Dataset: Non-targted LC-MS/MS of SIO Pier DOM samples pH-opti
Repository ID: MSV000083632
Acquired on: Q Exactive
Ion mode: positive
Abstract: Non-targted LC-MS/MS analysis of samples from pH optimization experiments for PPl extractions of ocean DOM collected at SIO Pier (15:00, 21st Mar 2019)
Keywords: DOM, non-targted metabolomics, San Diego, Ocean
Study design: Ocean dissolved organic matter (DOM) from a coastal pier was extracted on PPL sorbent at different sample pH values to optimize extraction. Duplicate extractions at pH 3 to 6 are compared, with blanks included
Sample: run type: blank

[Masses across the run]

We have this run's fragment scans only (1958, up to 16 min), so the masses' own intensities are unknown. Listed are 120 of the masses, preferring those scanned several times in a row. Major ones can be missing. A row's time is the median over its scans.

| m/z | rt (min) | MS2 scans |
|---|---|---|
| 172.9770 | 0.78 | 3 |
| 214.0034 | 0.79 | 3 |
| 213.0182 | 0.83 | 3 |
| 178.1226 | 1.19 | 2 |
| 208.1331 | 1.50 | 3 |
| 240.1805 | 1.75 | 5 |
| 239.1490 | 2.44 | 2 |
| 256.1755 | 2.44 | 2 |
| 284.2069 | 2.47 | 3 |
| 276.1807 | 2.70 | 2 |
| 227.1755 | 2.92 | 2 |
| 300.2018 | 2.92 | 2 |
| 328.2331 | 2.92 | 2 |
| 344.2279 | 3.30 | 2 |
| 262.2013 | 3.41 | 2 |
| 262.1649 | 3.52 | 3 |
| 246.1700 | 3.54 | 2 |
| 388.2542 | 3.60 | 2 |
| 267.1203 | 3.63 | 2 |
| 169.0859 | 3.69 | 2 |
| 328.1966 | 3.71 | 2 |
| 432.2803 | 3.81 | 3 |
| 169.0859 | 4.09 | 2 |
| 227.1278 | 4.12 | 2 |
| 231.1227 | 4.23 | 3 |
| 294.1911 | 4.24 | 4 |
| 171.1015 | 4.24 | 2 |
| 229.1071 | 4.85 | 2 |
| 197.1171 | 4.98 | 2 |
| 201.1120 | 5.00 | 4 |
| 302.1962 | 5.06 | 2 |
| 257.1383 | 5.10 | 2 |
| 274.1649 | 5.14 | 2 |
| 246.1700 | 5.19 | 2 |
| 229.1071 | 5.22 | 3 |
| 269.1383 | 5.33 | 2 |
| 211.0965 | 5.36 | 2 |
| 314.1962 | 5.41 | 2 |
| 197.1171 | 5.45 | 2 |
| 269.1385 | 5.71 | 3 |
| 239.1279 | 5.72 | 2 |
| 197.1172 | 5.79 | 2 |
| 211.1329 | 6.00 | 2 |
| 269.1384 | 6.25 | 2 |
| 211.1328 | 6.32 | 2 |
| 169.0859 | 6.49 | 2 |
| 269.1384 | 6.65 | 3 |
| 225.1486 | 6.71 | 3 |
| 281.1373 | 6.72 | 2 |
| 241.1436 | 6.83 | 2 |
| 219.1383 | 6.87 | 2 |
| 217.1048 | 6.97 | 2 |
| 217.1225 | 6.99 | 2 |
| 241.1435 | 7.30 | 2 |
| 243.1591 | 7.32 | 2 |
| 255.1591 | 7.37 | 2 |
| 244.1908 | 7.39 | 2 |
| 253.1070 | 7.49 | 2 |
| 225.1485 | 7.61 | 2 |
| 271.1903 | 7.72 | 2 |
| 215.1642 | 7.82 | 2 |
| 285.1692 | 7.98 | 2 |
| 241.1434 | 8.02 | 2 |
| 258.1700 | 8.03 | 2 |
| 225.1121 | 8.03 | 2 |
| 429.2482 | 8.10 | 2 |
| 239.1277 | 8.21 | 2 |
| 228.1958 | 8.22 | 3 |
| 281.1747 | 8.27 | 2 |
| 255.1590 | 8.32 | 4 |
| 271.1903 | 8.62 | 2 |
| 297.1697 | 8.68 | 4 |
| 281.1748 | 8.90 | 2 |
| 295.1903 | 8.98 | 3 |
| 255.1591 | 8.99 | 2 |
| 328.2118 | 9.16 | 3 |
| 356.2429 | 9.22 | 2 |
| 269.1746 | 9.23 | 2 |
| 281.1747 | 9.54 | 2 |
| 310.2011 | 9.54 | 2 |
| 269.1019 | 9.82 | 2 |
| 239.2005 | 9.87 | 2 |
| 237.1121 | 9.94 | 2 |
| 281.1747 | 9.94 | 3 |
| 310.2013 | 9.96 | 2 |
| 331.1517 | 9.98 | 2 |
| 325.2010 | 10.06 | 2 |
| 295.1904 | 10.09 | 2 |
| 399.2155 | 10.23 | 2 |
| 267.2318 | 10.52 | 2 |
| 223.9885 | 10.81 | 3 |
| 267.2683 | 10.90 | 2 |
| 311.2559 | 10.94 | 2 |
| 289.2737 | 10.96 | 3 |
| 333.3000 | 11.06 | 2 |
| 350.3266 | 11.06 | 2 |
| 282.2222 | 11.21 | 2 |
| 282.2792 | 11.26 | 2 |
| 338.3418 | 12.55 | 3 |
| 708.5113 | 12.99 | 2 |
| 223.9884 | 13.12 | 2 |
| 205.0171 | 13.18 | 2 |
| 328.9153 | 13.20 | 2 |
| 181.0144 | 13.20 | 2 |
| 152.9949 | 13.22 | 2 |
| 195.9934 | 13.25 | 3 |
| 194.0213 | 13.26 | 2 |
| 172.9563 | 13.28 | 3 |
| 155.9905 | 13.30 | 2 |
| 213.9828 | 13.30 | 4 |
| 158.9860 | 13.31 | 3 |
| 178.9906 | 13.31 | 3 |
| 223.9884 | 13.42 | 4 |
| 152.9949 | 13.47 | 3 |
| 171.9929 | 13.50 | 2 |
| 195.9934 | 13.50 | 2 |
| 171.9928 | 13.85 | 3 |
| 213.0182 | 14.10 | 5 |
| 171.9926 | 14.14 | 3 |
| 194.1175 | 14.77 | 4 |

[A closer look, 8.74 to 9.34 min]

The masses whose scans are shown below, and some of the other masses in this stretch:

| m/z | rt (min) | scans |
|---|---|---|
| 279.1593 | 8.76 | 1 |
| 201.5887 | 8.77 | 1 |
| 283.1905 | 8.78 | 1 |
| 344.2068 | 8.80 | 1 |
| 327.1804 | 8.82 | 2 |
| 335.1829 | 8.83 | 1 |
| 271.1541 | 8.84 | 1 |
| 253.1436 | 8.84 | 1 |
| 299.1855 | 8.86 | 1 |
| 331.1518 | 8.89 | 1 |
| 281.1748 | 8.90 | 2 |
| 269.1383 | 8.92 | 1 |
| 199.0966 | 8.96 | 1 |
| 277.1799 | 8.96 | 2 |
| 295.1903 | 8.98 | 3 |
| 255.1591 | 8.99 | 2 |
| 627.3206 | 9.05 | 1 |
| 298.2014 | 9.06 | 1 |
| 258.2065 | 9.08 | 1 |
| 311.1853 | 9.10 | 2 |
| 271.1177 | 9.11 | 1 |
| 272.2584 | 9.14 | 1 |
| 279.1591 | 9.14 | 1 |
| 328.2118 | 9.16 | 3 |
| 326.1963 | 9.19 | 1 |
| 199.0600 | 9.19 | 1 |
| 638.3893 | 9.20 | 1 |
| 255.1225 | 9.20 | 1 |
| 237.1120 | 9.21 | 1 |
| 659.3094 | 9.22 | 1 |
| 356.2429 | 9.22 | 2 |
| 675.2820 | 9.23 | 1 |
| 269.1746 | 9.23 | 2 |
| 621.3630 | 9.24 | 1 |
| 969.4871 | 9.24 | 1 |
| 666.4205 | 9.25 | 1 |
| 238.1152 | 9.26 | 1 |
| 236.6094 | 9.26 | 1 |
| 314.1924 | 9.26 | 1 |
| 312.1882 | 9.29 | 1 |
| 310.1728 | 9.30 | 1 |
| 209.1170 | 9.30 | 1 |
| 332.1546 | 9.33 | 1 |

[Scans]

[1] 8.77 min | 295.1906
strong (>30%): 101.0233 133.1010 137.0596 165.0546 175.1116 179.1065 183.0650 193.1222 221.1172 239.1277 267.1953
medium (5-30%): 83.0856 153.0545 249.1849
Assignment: The ion is C17H27O4+.
Fragment ions: 83.0856 C6H11+; 101.0233 C4H5O3+; 133.1010 C10H13+; 137.0596 C8H9O2+; 153.0545 C8H9O3+; 165.0546 C9H9O3+; 175.1116 C12H15O+; 179.1065 C11H15O2+; 183.0650 C9H11O4+; 193.1222 C12H17O2+; 221.1172 C13H17O3+ (C4H10O lost); 239.1277 C13H19O4+ (C4H8 lost); 249.1849 C16H25O2+ (CH2O2 lost); 267.1953 C16H27O3+ (CO lost)

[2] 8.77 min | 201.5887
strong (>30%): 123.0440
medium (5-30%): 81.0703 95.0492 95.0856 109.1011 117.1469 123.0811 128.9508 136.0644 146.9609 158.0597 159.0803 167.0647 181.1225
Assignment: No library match. No confident formula.

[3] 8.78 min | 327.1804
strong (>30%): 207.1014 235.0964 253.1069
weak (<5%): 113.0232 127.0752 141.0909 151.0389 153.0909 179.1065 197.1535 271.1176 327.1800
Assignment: Ion C17H27O6+, likely [M+H]+ of C17H26O6; structure open.
Fragment ions: 197.1535 C12H21O2+; 207.1014 C12H15O3+; 253.1069 C13H17O5+ (C4H10O lost); 327.1800 precursor

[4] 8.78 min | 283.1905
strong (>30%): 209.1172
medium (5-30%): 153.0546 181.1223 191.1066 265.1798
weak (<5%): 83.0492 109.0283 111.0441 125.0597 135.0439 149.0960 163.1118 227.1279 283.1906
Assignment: Ion C16H27O4+, likely [M+H]+ of C16H26O4; structure open.
Fragment ions: 153.0546 C8H9O3+; 181.1223 C11H17O2+; 209.1172 C12H17O3+ (C4H10O lost); 265.1798 C16H25O3+ (H2O lost); 283.1906 precursor

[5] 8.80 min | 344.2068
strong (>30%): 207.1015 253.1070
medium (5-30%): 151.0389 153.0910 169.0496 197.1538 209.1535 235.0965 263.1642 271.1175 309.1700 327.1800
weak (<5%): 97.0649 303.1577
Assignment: Ion C17H30NO6+, likely [M+NH4]+ of C17H26O6; structure open. Much of the strong signal is not assigned to this ion.

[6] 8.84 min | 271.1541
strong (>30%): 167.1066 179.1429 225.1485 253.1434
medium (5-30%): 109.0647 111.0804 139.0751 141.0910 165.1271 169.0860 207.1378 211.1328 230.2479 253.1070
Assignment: The ion is C14H23O5+.
Fragment ions: 109.0647 C7H9O+; 111.0804 C7H11O+; 139.0751 C8H11O2+; 141.0910 C8H13O2+; 165.1271 C11H17O+; 167.1066 C10H15O2+; 169.0860 C9H13O3+; 179.1429 C12H19O+ (C2H4O4 lost); 207.1378 C13H19O2+ (CH2O2 + H2O lost); 211.1328 C12H19O3+ (C2H4O2 lost); 225.1485 C13H21O3+ (CH2O2 lost); 253.1434 C14H21O4+ (H2O lost)

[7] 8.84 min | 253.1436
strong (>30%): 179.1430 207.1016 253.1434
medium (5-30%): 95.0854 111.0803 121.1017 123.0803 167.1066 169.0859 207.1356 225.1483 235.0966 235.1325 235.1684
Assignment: The ion is C14H21O4+.
Fragment ions: 95.0854 C7H11+; 111.0803 C7H11O+; 121.1017 C9H13+; 123.0803 C8H11O+; 167.1066 C10H15O2+ (C4H6O2 lost); 169.0859 C9H13O3+ (C5H8O lost); 179.1430 C12H19O+ (C2H2O3 lost); 207.1016 C12H15O3+ (C2H6O lost); 225.1483 C13H21O3+ (CO lost); 235.1325 C14H19O3+ (H2O lost); 253.1434 precursor

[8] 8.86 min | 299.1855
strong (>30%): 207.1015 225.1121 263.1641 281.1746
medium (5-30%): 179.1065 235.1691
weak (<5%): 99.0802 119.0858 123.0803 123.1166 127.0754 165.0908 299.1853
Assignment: Ion C16H27O5+, likely [M+H]+ of C16H26O5; structure open.
Fragment ions: 179.1065 C11H15O2+; 225.1121 C12H17O4+ (C4H10O lost); 235.1691 C15H23O2+ (CH2O2 + H2O lost); 263.1641 C16H23O3+ (2 H2O lost); 281.1746 C16H25O4+ (H2O lost); 299.1853 precursor

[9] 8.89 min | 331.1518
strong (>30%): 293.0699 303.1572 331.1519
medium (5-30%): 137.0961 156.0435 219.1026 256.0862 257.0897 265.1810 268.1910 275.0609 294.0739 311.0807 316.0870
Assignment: Tentative composition C17H24NaO5+. This scan alone may not settle the call.

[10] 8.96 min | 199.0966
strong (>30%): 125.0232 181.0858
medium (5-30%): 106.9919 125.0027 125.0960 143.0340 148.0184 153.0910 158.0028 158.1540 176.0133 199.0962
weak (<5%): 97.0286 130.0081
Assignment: Ion C10H15O4+, likely [M+H]+ of C10H14O4; structure open.
Fragment ions: 125.0232 C6H5O3+ (C4H10O lost); 125.0960 C8H13O+ (C2H2O3 lost); 143.0340 C6H7O4+ (C4H8 lost); 153.0910 C9H13O2+ (CH2O2 lost); 181.0858 C10H13O3+ (H2O lost); 199.0962 precursor

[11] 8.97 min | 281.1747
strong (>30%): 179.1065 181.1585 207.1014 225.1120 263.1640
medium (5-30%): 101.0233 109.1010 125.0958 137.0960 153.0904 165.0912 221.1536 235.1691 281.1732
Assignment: Elutes with scan 8, and together they fit one molecule, C16H26O5, as [M+H]+ there and [M+H-H2O]+ here. That would make the ion C16H25O4+.
Fragment ions: 101.0233 C4H5O3+; 109.1010 C8H13+; 125.0958 C8H13O+; 137.0960 C9H13O+; 153.0904 C9H13O2+; 165.0912 C10H13O2+; 179.1065 C11H15O2+; 181.1585 C12H21O+; 207.1014 C12H15O3+ (C4H10O lost); 221.1536 C14H21O2+ (C2H4O2 lost); 225.1120 C12H17O4+ (C4H8 lost); 235.1691 C15H23O2+ (CH2O2 lost); 263.1640 C16H23O3+ (H2O lost); 281.1732 precursor

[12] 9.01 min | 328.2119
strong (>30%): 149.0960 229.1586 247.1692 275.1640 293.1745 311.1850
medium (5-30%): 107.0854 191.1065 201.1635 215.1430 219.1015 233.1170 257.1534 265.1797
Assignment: Level 3: related to the [M+NH4]+ ion of Isolactarorufin, CC1(C)CC2C(C1)C(C)(O)C13CC1(COC3=O)C2O, with +C2H4O (+44.0262 Da). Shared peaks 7, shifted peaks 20. So [M+NH4]+ of C17H26O5. Treat the relationship as a lead only.
Fragment ions: 107.0854 C8H11+; 149.0960 C10H13O+; 215.1430 C15H19O+; 229.1586 C16H21O+; 247.1692 C16H23O2+; 257.1534 C17H21O2+; 265.1797 C16H25O3+ (CH5NO2 lost); 275.1640 C17H23O3+ (2 H2O + NH3 lost); 293.1745 C17H25O4+ (H2O + NH3 lost); 311.1850 C17H27O5+ (NH3 lost)

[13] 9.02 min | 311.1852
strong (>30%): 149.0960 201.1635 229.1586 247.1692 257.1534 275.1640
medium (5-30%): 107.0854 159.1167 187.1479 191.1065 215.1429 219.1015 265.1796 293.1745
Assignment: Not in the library, but it fragments like 5,8-Dihydroxy-3,5,8-trimethyl-4a,5,6,7,7a,8,9,9a-octahydroazuleno[6,5-b]furan-2(4H)-one (CC1=C2CC3C(CCC3(C)O)C(C)(O)CC2OC1=O) offset by +44.0262 = +C2H4O. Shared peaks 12, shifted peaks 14. So [M+H]+ of C17H26O5. Treat the relationship as a lead only.
Fragment ions: 107.0854 C8H11+; 149.0960 C10H13O+; 159.1167 C12H15+; 187.1479 C14H19+; 191.1065 C12H15O2+; 215.1429 C15H19O+; 229.1586 C16H21O+; 247.1692 C16H23O2+ (CH2O2 + H2O lost); 257.1534 C17H21O2+ (3 H2O lost); 275.1640 C17H23O3+ (2 H2O lost); 293.1745 C17H25O4+ (H2O lost)

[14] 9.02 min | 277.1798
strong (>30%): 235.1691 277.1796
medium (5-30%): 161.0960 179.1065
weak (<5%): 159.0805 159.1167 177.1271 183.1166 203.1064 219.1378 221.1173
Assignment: The ion is C17H25O3+.
Fragment ions: 161.0960 C11H13O+; 179.1065 C11H15O2+ (C6H10O lost); 235.1691 C15H23O2+ (C2H2O lost); 277.1796 precursor

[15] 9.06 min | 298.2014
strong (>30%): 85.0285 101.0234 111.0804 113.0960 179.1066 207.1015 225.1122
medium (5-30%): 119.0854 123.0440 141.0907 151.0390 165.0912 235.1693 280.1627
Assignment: Ion C16H28NO4+, likely [M+NH4]+ of C16H24O4; structure open.
Fragment ions: 85.0285 C4H5O2+; 101.0234 C4H5O3+; 111.0804 C7H11O+; 113.0960 C7H13O+; 119.0854 C9H11+; 123.0440 C7H7O2+; 141.0907 C8H13O2+; 151.0390 C8H7O3+; 165.0912 C10H13O2+; 179.1066 C11H15O2+; 225.1122 C12H17O4+ (C4H11N lost); 235.1693 C15H23O2+ (CH5NO2 lost)

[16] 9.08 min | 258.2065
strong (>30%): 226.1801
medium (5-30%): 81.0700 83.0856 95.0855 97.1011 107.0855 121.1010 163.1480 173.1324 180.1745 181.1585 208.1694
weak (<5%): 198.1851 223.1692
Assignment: The ion is C14H28NO3+. Class: Fatty Acyls.
Fragment ions: 81.0700 C6H9+; 83.0856 C6H11+; 95.0855 C7H11+; 97.1011 C7H13+; 107.0855 C8H11+; 121.1010 C9H13+; 163.1480 C12H19+; 173.1324 C13H17+; 180.1745 C12H22N+ (C2H6O3 lost); 181.1585 C12H21O+ (C2H7NO2 lost); 208.1694 C13H22NO+; 226.1801 C13H24NO2+ (CH4O lost)

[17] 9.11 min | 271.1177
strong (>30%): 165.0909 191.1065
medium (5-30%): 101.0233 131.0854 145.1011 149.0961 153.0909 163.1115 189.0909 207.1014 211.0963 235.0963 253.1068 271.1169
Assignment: The ion is C13H19O6+.
Fragment ions: 101.0233 C4H5O3+; 131.0854 C10H11+; 145.1011 C11H13+; 149.0961 C10H13O+; 153.0909 C9H13O2+; 163.1115 C11H15O+; 165.0909 C10H13O2+; 189.0909 C12H13O2+; 191.1065 C12H15O2+ (CH4O4 lost); 207.1014 C12H15O3+ (CH2O2 + H2O lost); 211.0963 C11H15O4+ (C2H4O2 lost); 235.0963 C13H15O4+ (2 H2O lost); 253.1068 C13H17O5+ (H2O lost); 271.1169 precursor

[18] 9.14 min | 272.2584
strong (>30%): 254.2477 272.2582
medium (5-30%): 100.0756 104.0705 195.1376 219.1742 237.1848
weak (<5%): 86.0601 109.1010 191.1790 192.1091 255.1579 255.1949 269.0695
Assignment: Ion C16H34NO2+, likely [M+H]+ of C16H33NO2; structure open.
Fragment ions: 86.0601 C4H8NO+; 100.0756 C5H10NO+; 104.0705 C4H10NO2+; 109.1010 C8H13+; 254.2477 C16H32NO+ (H2O lost); 272.2582 precursor

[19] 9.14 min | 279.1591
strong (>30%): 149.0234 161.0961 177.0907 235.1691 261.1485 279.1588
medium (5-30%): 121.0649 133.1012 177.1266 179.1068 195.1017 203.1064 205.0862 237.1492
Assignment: Ion C16H23O4+, likely [M+H]+ of C16H22O4; structure open.
Fragment ions: 121.0649 C8H9O+; 133.1012 C10H13+; 149.0234 C8H5O3+; 161.0961 C11H13O+; 177.0907 C11H13O2+; 177.1266 C12H17O+; 179.1068 C11H15O2+; 195.1017 C11H15O3+ (C5H8O lost); 203.1064 C13H15O2+ (C3H8O2 lost); 205.0862 C12H13O3+ (C4H10O lost); 235.1691 C15H23O2+ (CO2 lost); 237.1492 C14H21O3+ (C2H2O lost); 261.1485 C16H21O3+ (H2O lost); 279.1588 precursor

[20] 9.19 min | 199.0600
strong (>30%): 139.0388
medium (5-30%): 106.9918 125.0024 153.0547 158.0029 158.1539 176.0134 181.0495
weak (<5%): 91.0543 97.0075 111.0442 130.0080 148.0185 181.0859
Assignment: Ion C9H11O5+, likely [M+H]+ of C9H10O5; structure open.
Fragment ions: 139.0388 C7H7O3+ (C2H4O2 lost); 153.0547 C8H9O3+ (CH2O2 lost); 181.0495 C9H9O4+ (H2O lost)

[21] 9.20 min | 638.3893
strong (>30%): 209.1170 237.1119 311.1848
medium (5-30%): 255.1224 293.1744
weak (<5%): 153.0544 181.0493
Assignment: Tentative composition C34H56NO10+. This ion alone may not settle the call.
Fragment ions: 209.1170 C12H17O3+; 237.1119 C13H17O4+; 255.1224 C13H19O5+; 293.1744 C17H25O4+; 311.1848 C17H27O5+

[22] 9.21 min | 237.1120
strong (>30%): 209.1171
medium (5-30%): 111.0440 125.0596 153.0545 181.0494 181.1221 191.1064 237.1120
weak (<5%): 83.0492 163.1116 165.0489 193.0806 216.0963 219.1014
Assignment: The ion is C13H17O4+.
Fragment ions: 83.0492 C5H7O+; 111.0440 C6H7O2+; 125.0596 C7H9O2+; 153.0545 C8H9O3+ (C5H8O lost); 163.1116 C11H15O+ (C2H2O3 lost); 181.0494 C9H9O4+ (C4H8 lost); 181.1221 C11H17O2+ (C2O2 lost); 191.1064 C12H15O2+ (CH2O2 lost); 209.1171 C12H17O3+ (CO lost); 237.1120 precursor

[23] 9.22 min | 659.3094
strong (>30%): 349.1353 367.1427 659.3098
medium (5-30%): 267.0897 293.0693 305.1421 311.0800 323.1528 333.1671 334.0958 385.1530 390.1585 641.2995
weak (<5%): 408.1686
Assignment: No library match. Tentative formulas, best first: C35H48ClN2O8+ 0.09. Precursor loses H2O to 641.2995.

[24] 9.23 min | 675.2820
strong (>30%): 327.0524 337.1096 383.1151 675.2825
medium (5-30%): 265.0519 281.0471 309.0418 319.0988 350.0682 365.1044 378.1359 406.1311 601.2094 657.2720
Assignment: Best formula C33H40F2N4O9 as [M+H]+; not identified further.
Fragment ions: 350.0682 C13H14F2NO8+; 378.1359 C16H22F2NO7+; 406.1311 C17H22F2NO8+; 601.2094 C29H31F2N4O8+ (C4H10O lost); 657.2720 C33H39F2N4O8+ (H2O lost); 675.2825 precursor

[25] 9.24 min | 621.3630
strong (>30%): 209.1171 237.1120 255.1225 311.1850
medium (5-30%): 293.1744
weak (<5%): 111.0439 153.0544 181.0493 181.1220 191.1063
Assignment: This mass peaks at the same time as that of scan 12, and the two masses fit one molecule, C17H26O5, as [M+NH4]+ there and [2M+H]+ here. The ion is then C34H53O10+.
Fragment ions: 153.0544 C8H9O3+; 209.1171 C12H17O3+; 237.1120 C13H17O4+; 255.1225 C13H19O5+; 293.1744 C17H25O4+; 311.1850 C17H27O5+

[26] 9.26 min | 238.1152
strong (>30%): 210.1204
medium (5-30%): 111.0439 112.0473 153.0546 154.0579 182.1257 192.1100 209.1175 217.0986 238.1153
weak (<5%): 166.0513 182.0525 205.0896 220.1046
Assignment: The ion is C13H17O4+. What was isolated is the M+1 isotope of that ion.

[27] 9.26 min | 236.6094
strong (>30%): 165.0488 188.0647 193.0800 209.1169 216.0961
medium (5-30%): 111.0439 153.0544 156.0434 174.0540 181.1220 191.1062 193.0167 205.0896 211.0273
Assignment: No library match. No confident formula.

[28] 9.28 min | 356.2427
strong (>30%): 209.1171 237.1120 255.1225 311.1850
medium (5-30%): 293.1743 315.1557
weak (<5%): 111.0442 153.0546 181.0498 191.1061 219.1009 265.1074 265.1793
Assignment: Ion C19H34NO5+, likely [M+NH4]+ of C19H30O5; structure open.
Fragment ions: 209.1171 C12H17O3+; 255.1225 C13H19O5+; 293.1743 C17H25O4+; 311.1850 C17H27O5+ (C2H7N lost)

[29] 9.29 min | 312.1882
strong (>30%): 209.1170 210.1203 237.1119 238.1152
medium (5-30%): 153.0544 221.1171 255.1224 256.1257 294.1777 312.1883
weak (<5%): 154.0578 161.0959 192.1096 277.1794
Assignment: Tentative composition C13H27N3NaO4+.
Fragment ions: 153.0544 C8H9O3+; 154.0578 C4H9N3NaO2+; 161.0959 C11H13O+; 192.1096 C8H15N3NaO+; 209.1170 C12H17O3+; 210.1203 C8H17N3NaO2+; 238.1152 C9H17N3NaO3+ (C4H10O lost); 256.1257 C9H19N3NaO4+ (C4H8 lost); 294.1777 C13H25N3NaO3+ (H2O lost); 312.1883 precursor

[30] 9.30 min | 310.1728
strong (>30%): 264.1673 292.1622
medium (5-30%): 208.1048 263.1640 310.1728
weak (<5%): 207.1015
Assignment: Tentative composition C17H25O5+. What was isolated is the M+1 isotope of that ion.

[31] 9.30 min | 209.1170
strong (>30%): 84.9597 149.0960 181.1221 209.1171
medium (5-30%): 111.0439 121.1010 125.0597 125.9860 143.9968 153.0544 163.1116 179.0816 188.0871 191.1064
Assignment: The ion is C12H17O3+.
Fragment ions: 111.0439 C6H7O2+ (C6H10O lost); 121.1010 C9H13+ (C3H4O3 lost); 125.0597 C7H9O2+ (C5H8O lost); 149.0960 C10H13O+ (C2H4O2 lost); 153.0544 C8H9O3+ (C4H8 lost); 163.1116 C11H15O+ (CH2O2 lost); 181.1221 C11H17O2+ (CO lost); 191.1064 C12H15O2+ (H2O lost); 209.1171 precursor

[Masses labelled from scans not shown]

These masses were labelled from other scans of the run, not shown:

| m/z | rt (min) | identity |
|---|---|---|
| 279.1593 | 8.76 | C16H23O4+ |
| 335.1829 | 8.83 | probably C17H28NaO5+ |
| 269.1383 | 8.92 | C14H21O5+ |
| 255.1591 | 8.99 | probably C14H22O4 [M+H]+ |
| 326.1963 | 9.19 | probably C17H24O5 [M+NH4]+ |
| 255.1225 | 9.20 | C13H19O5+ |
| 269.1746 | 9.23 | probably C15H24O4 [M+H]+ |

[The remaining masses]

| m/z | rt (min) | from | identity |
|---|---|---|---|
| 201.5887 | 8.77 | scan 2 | unknown |
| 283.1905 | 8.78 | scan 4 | probably C16H26O4 [M+H]+ |
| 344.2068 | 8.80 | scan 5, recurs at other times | probably C17H26O6 [M+NH4]+ (the spectrum may be mixed) (perhaps background, or a peak's tail) |
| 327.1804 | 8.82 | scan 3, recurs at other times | probably C17H26O6 [M+H]+ (perhaps background, or a peak's tail) |
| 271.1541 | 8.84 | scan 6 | C14H23O5+ |
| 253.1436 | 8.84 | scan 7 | C14H21O4+ |
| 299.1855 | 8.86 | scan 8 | probably C16H26O5 [M+H]+ |
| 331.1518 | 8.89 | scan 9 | tentatively C17H24NaO5+ |
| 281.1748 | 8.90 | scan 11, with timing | probably [M+H-H2O]+ of the molecule that gives 299.1855 (C16H26O5) |
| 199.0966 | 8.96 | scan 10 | probably C10H14O4 [M+H]+ |
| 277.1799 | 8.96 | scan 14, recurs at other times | C17H25O3+ (perhaps background, or a peak's tail) |
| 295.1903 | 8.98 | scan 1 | C17H27O4+ |
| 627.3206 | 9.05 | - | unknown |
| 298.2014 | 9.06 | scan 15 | probably C16H24O4 [M+NH4]+ |
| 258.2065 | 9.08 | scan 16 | C14H28NO3+ |
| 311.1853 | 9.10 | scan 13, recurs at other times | probably C17H26O5 [M+H]+ (perhaps background, or a peak's tail) |
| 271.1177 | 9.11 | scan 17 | C13H19O6+ |
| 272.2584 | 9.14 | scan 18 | probably C16H33NO2 [M+H]+ |
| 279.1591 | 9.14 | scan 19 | probably C16H22O4 [M+H]+ |
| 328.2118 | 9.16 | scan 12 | probably C17H26O5 [M+NH4]+ |
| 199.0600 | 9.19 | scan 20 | probably C9H10O5 [M+H]+ |
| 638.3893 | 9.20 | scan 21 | tentatively C34H56NO10+ |
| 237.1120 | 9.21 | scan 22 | C13H17O4+ |
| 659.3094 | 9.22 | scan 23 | unknown |
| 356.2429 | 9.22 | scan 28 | probably C19H30O5 [M+NH4]+ |
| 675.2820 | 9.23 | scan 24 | probably C33H40F2N4O9 [M+H]+ |
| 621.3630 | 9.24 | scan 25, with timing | probably [2M+H]+ of the molecule that gives 328.2118 (C17H26O5) |
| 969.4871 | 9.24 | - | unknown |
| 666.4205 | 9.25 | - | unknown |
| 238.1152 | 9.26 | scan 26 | perhaps an isotope peak of C13H17O4+ |
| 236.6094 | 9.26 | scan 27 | unknown |
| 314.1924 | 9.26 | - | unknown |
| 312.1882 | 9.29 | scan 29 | tentatively C13H27N3NaO4+ |
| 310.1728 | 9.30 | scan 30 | perhaps an isotope peak of C17H25O5+ |
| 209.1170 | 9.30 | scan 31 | C12H17O3+ |
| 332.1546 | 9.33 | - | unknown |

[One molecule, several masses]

- At 8.86 min, 2 masses probably come from one molecule, C16H26O5: 299.1855 [M+H]+ and 281.1748 [M+H-H2O]+.
- At 9.16 min, 2 masses probably come from one molecule, C17H26O5: 328.2118 [M+NH4]+ and 621.3630 [2M+H]+.